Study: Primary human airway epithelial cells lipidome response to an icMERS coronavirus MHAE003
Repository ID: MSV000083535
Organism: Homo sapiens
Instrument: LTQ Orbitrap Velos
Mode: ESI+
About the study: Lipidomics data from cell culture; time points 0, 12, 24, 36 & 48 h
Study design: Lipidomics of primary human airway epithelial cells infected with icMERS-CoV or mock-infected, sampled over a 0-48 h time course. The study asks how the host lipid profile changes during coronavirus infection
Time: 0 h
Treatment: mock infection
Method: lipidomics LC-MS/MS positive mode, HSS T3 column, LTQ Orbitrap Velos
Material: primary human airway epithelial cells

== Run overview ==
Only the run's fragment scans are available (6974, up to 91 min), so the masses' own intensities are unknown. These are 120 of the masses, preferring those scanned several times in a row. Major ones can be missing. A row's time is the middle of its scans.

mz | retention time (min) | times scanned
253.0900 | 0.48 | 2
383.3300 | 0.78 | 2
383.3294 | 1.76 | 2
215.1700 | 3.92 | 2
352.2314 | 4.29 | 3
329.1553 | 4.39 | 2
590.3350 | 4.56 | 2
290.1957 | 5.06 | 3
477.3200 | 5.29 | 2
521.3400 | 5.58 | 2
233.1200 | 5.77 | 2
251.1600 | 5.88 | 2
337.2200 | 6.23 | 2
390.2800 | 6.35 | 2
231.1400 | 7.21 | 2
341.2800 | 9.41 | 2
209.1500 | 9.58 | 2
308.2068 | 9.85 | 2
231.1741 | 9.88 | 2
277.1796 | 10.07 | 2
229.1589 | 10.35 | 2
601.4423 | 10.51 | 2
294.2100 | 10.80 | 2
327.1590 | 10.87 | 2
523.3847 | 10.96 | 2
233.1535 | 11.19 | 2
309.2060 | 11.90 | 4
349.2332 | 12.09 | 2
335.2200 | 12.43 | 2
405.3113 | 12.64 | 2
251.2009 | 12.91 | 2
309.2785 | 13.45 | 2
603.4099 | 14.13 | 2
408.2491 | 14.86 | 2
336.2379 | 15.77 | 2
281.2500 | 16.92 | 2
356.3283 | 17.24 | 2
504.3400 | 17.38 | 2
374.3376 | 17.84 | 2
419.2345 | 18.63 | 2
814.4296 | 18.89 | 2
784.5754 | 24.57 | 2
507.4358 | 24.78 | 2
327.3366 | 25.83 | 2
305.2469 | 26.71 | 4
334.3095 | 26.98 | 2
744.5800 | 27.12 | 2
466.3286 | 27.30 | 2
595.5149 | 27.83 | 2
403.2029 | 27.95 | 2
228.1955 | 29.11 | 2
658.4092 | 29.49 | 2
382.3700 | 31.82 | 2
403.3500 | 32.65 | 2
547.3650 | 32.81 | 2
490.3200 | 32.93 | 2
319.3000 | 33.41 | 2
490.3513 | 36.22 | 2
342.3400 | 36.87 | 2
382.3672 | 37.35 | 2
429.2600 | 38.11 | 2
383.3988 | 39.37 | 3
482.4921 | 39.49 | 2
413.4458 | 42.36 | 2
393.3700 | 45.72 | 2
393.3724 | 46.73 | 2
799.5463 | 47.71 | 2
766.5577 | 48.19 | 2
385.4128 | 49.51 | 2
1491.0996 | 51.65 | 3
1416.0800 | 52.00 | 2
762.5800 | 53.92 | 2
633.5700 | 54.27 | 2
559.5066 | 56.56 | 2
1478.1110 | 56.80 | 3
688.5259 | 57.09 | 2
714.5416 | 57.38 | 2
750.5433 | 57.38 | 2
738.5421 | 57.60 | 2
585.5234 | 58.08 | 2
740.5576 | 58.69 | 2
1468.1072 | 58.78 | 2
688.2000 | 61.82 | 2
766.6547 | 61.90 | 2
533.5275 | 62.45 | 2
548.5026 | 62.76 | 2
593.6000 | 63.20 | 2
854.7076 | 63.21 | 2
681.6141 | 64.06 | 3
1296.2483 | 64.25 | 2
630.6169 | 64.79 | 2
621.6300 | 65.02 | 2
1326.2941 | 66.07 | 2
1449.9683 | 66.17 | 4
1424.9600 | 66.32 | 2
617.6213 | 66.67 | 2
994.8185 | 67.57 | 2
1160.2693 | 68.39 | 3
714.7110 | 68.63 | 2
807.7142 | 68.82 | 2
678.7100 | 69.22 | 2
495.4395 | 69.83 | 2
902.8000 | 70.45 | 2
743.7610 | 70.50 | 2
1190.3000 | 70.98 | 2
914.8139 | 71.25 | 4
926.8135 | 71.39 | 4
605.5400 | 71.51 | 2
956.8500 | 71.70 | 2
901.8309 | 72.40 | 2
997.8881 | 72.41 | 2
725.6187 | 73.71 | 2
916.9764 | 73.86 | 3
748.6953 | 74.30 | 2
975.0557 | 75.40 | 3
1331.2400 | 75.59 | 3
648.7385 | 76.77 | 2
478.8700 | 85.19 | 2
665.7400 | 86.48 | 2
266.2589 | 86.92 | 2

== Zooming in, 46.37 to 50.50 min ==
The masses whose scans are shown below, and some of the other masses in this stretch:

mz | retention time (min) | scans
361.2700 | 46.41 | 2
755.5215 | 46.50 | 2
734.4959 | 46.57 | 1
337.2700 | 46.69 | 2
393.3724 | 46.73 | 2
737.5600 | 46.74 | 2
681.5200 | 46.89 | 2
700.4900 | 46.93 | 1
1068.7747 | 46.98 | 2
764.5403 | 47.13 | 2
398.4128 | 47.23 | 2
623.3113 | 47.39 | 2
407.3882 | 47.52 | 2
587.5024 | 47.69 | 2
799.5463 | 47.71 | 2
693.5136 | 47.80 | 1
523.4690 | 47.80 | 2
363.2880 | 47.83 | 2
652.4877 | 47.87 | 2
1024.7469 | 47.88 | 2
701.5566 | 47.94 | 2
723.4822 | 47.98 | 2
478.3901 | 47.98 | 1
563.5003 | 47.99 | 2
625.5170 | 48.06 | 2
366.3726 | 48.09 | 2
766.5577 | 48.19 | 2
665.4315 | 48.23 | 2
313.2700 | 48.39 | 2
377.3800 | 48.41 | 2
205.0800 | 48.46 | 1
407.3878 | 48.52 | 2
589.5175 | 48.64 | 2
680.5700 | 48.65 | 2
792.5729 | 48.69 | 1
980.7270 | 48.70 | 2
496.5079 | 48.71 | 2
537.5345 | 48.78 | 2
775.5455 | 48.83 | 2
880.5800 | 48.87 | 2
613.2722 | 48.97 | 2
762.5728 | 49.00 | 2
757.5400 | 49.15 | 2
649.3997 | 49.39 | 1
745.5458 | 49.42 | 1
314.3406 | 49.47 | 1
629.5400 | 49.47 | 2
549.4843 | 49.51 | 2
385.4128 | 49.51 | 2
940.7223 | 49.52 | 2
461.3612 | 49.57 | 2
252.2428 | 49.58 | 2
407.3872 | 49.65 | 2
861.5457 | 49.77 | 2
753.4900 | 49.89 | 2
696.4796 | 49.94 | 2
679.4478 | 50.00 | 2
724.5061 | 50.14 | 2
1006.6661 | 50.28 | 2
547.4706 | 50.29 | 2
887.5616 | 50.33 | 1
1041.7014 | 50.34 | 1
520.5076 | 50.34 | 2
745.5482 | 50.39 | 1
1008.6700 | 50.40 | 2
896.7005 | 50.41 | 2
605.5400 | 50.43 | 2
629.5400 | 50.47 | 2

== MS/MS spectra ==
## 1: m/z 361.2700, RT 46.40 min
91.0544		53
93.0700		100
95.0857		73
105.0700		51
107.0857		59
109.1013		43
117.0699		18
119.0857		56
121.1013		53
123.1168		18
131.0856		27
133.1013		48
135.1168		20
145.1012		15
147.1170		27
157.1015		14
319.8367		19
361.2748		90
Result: The ion is C23H37O3+.
Assigned peaks: 91.0544 C7H7+; 93.0700 C7H9+; 95.0857 C7H11+; 105.0700 C8H9+; 107.0857 C8H11+; 109.1013 C8H13+; 117.0699 C9H9+; 119.0857 C9H11+; 121.1013 C9H13+; 123.1168 C9H15+; 131.0856 C10H11+; 133.1013 C10H13+; 135.1168 C10H15+; 145.1012 C11H13+; 147.1170 C11H15+; 157.1015 C12H13+; 361.2748 precursor

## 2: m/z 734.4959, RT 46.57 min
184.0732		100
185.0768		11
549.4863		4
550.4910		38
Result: Likely formula C38H72NO10P ([M+H]+, ion C38H73NO10P+). Class: Glycerophospholipids.
Assigned peaks: 184.0732 C5H15NO4P+

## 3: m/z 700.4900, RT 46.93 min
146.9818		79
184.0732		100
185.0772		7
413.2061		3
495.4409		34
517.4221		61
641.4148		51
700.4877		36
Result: The ion is C36H72NNaO8P+.
Assigned peaks: 146.9818 C2H5NaO4P+; 641.4148 C33H63NaO8P+ loss of C3H9N; 700.4877 precursor

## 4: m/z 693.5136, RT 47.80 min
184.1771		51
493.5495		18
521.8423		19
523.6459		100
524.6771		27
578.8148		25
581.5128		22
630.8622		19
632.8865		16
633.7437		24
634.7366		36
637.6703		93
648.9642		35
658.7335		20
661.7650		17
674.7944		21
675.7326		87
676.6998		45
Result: Reads as inorganic or metal-containing ion.

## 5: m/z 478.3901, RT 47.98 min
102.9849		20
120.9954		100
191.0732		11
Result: Candidate ion formulas, none certain: C26H56NO4S+, score 0.21.

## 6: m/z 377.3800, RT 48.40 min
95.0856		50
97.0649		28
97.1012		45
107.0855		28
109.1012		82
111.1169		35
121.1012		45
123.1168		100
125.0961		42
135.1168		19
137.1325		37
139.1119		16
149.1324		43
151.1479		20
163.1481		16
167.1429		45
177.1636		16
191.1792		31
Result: Fragments with one fitting formula: 163.1481 C12H19+, 151.1479 C11H19+, 149.1324 C11H17+, 137.1325 C10H17+, 135.1168 C10H15+, 123.1168 C9H15+, 121.1012 C9H13+, 111.1169 C8H15+, 109.1012 C8H13+, 107.0855 C8H11+, 97.1012 C7H13+, 95.0856 C7H11+.

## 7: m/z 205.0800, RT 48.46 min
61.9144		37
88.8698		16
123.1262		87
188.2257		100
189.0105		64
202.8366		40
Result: Ion formula probably C6H10N6NaO+. Some main peaks are unassigned, so the spectrum may be mixed.

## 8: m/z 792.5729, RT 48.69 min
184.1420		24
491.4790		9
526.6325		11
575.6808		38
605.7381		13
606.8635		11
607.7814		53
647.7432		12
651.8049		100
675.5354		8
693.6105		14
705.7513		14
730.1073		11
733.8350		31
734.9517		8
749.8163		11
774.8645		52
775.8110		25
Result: Ion formula probably C42H83NO10P+. Some main peaks are unassigned, so the spectrum may be mixed.

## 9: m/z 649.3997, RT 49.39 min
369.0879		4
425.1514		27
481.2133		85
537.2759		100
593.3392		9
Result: Candidate ion formulas, none certain: C40H58O5P+, score 0.21; C29H61O15+, score 0.18.

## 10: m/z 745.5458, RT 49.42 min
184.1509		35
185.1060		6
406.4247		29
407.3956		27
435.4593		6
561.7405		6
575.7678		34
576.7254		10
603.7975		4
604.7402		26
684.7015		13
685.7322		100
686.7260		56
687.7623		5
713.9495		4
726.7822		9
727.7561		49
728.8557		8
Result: Ion formula probably C40H78N2O8P+. A better scan would help confirm this. Some main peaks are unassigned, so the spectrum may be mixed.

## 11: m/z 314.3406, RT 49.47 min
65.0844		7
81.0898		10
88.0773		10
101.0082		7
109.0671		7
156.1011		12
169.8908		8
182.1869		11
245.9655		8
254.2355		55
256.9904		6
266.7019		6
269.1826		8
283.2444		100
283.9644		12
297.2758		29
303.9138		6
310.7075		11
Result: Ion formula probably C20H44NO+. A better scan would help confirm this. Some main peaks are unassigned, so the spectrum may be mixed.

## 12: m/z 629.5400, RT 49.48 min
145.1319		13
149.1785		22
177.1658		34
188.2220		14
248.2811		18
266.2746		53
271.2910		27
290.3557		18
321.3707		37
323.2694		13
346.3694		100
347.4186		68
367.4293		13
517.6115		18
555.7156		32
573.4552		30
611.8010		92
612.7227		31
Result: Ion formula probably C41H71O4+. What was isolated is the M+2 isotope of that ion.

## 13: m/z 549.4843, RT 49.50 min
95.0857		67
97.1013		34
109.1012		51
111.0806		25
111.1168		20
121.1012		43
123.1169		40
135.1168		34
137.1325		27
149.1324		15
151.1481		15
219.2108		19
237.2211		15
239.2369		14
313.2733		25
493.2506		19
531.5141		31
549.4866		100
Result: Likely formula C35H66O5 ([M+H-H2O]+, ion C35H65O4+).
Assigned peaks: 95.0857 C7H11+; 97.1013 C7H13+; 109.1012 C8H13+; 111.0806 C7H11O+; 111.1168 C8H15+; 121.1012 C9H13+; 123.1169 C9H15+; 135.1168 C10H15+; 137.1325 C10H17+; 149.1324 C11H17+; 151.1481 C11H19+; 219.2108 C16H27+; 237.2211 C16H29O+; 239.2369 C16H31O+; 313.2733 C19H37O3+; 549.4866 precursor

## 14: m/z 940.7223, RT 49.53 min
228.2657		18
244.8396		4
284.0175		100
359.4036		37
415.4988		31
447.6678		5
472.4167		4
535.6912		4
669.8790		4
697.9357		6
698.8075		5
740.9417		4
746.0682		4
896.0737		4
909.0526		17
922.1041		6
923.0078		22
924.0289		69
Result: The ion is C50H102NO14+. A better scan would help confirm this. Some main peaks are unassigned, so the spectrum may be mixed.

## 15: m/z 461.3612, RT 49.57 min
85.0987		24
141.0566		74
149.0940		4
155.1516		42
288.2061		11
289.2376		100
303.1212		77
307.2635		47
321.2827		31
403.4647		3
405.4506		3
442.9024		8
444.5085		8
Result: The ion is C29H49O4+. A better scan would help confirm this. Some main peaks are unassigned, so the spectrum may be mixed.

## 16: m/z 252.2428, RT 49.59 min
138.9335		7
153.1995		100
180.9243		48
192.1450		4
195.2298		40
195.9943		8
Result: The ion is C15H30N3+. A better scan would help confirm this. Some main peaks are unassigned, so the spectrum may be mixed.

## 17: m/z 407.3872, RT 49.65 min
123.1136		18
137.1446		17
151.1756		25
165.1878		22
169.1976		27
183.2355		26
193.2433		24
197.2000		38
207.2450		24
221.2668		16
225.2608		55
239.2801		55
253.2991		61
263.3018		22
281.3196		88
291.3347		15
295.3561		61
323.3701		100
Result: The ion is C27H51O2+. A better scan would help confirm this. Some main peaks are unassigned, so the spectrum may be mixed.

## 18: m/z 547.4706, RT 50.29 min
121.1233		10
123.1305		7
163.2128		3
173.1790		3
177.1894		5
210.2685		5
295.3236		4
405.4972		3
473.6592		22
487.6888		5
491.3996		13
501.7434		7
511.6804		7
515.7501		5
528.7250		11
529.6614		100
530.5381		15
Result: The ion is C35H63O4+. A better scan would help confirm this.

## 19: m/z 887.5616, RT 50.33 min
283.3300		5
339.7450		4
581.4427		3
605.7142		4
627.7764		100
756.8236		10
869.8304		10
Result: Ion formula probably C47H84O13P+. A better scan would help confirm this. Some main peaks are unassigned, so the spectrum may be mixed.

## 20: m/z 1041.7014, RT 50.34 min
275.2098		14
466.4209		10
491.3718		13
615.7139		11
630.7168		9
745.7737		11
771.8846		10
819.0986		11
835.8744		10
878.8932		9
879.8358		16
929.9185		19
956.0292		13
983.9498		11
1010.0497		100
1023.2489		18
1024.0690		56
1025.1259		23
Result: Ion formula probably C52H101N2O18+. Another ion of the same compound would help confirm this. Some main peaks are unassigned, so the spectrum may be mixed.

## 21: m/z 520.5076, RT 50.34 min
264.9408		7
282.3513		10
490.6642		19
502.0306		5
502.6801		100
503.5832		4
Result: The ion is C34H66NO2+. A better scan would help confirm this. Some main peaks are unassigned, so the spectrum may be mixed.

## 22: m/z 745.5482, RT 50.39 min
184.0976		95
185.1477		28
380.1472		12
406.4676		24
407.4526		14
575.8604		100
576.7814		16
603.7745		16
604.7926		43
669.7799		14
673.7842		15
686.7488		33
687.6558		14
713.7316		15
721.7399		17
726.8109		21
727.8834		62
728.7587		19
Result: Ion formula probably C40H78N2O8P+. A better scan would help confirm this. Some main peaks are unassigned, so the spectrum may be mixed.

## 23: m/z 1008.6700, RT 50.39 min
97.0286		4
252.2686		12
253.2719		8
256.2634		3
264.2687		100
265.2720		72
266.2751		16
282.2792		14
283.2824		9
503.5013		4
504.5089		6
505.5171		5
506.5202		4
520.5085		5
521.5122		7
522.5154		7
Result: Likely formula C52H97NO18 ([M+H-H2O]+, ion C52H96NO17+). What was isolated is the M+2 isotope of that ion.

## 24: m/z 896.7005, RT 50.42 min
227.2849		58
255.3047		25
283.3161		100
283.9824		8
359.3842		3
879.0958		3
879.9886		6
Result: Ion formula probably C48H98NO13+. A better scan would help confirm this. Some main peaks are unassigned, so the spectrum may be mixed.

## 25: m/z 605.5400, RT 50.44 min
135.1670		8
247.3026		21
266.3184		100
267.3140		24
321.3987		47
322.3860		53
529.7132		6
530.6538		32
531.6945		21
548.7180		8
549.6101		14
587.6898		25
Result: Ion formula probably C39H71O4+. What was isolated is the M+2 isotope of that ion.

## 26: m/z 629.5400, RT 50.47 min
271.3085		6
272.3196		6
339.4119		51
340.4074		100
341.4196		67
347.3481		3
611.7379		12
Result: Ion formula probably C41H71O4+. What was isolated is the M+2 isotope of that ion.

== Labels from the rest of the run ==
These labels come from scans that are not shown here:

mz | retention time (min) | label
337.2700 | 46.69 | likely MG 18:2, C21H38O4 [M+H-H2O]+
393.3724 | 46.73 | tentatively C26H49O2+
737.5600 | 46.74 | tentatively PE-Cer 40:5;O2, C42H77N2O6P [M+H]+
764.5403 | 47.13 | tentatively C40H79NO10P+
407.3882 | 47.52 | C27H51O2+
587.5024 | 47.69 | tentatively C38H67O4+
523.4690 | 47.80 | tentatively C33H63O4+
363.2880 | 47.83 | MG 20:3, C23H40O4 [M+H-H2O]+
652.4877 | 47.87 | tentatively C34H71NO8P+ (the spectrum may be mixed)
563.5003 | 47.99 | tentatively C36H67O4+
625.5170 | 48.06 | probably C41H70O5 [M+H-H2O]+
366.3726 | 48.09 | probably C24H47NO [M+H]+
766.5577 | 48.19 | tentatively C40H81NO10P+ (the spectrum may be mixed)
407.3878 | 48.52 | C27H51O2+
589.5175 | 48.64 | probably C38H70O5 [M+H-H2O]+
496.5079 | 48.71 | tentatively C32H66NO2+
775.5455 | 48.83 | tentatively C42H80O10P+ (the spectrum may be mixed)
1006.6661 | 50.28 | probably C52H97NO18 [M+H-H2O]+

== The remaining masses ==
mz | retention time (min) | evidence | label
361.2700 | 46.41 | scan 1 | C23H37O3+
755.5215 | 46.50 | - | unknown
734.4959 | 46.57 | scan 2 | probably C38H72NO10P [M+H]+
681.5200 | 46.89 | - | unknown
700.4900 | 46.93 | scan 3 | C36H72NNaO8P+
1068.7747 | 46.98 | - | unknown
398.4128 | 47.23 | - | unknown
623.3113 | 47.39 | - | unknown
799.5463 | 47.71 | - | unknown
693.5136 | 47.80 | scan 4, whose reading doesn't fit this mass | unknown
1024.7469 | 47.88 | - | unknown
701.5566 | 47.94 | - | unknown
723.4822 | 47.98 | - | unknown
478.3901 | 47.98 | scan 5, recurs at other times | unknown (perhaps background, or a peak's tail)
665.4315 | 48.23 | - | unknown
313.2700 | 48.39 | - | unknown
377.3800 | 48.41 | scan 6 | unknown
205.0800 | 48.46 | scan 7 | tentatively C6H10N6NaO+ (the spectrum may be mixed)
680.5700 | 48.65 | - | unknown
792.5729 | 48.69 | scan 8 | tentatively C42H83NO10P+ (the spectrum may be mixed)
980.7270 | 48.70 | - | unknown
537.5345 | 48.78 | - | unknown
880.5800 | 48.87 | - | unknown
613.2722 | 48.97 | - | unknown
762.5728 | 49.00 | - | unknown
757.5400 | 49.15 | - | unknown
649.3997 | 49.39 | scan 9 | unknown
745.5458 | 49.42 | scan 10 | tentatively C40H78N2O8P+ (the spectrum may be mixed)
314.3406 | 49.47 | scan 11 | tentatively C20H44NO+ (the spectrum may be mixed)
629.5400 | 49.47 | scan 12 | perhaps an isotope peak of C41H71O4+
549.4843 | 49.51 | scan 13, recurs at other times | probably C35H66O5 [M+H-H2O]+ (perhaps background, or a peak's tail)
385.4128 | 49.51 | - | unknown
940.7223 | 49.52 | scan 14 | probably C50H102NO14+ (the spectrum may be mixed)
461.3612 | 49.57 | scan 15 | probably C29H49O4+ (the spectrum may be mixed)
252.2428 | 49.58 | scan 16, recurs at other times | probably C15H30N3+ (the spectrum may be mixed) (perhaps background, or a peak's tail)
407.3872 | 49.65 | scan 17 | probably C27H51O2+ (the spectrum may be mixed)
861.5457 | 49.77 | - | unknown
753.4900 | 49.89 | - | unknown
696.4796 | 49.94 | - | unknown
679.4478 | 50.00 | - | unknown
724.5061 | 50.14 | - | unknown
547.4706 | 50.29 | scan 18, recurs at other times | probably C35H63O4+ (perhaps background, or a peak's tail)
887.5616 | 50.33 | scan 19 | tentatively C47H84O13P+ (the spectrum may be mixed)
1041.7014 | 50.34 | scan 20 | tentatively C52H101N2O18+ (the spectrum may be mixed)
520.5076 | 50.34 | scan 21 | probably C34H66NO2+ (the spectrum may be mixed)
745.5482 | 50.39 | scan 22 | tentatively C40H78N2O8P+ (the spectrum may be mixed)
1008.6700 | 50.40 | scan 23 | perhaps an isotope peak of C52H96NO17+
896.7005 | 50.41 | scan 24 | tentatively C48H98NO13+ (the spectrum may be mixed)
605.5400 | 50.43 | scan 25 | perhaps an isotope peak of C39H71O4+
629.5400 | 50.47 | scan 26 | perhaps an isotope peak of C41H71O4+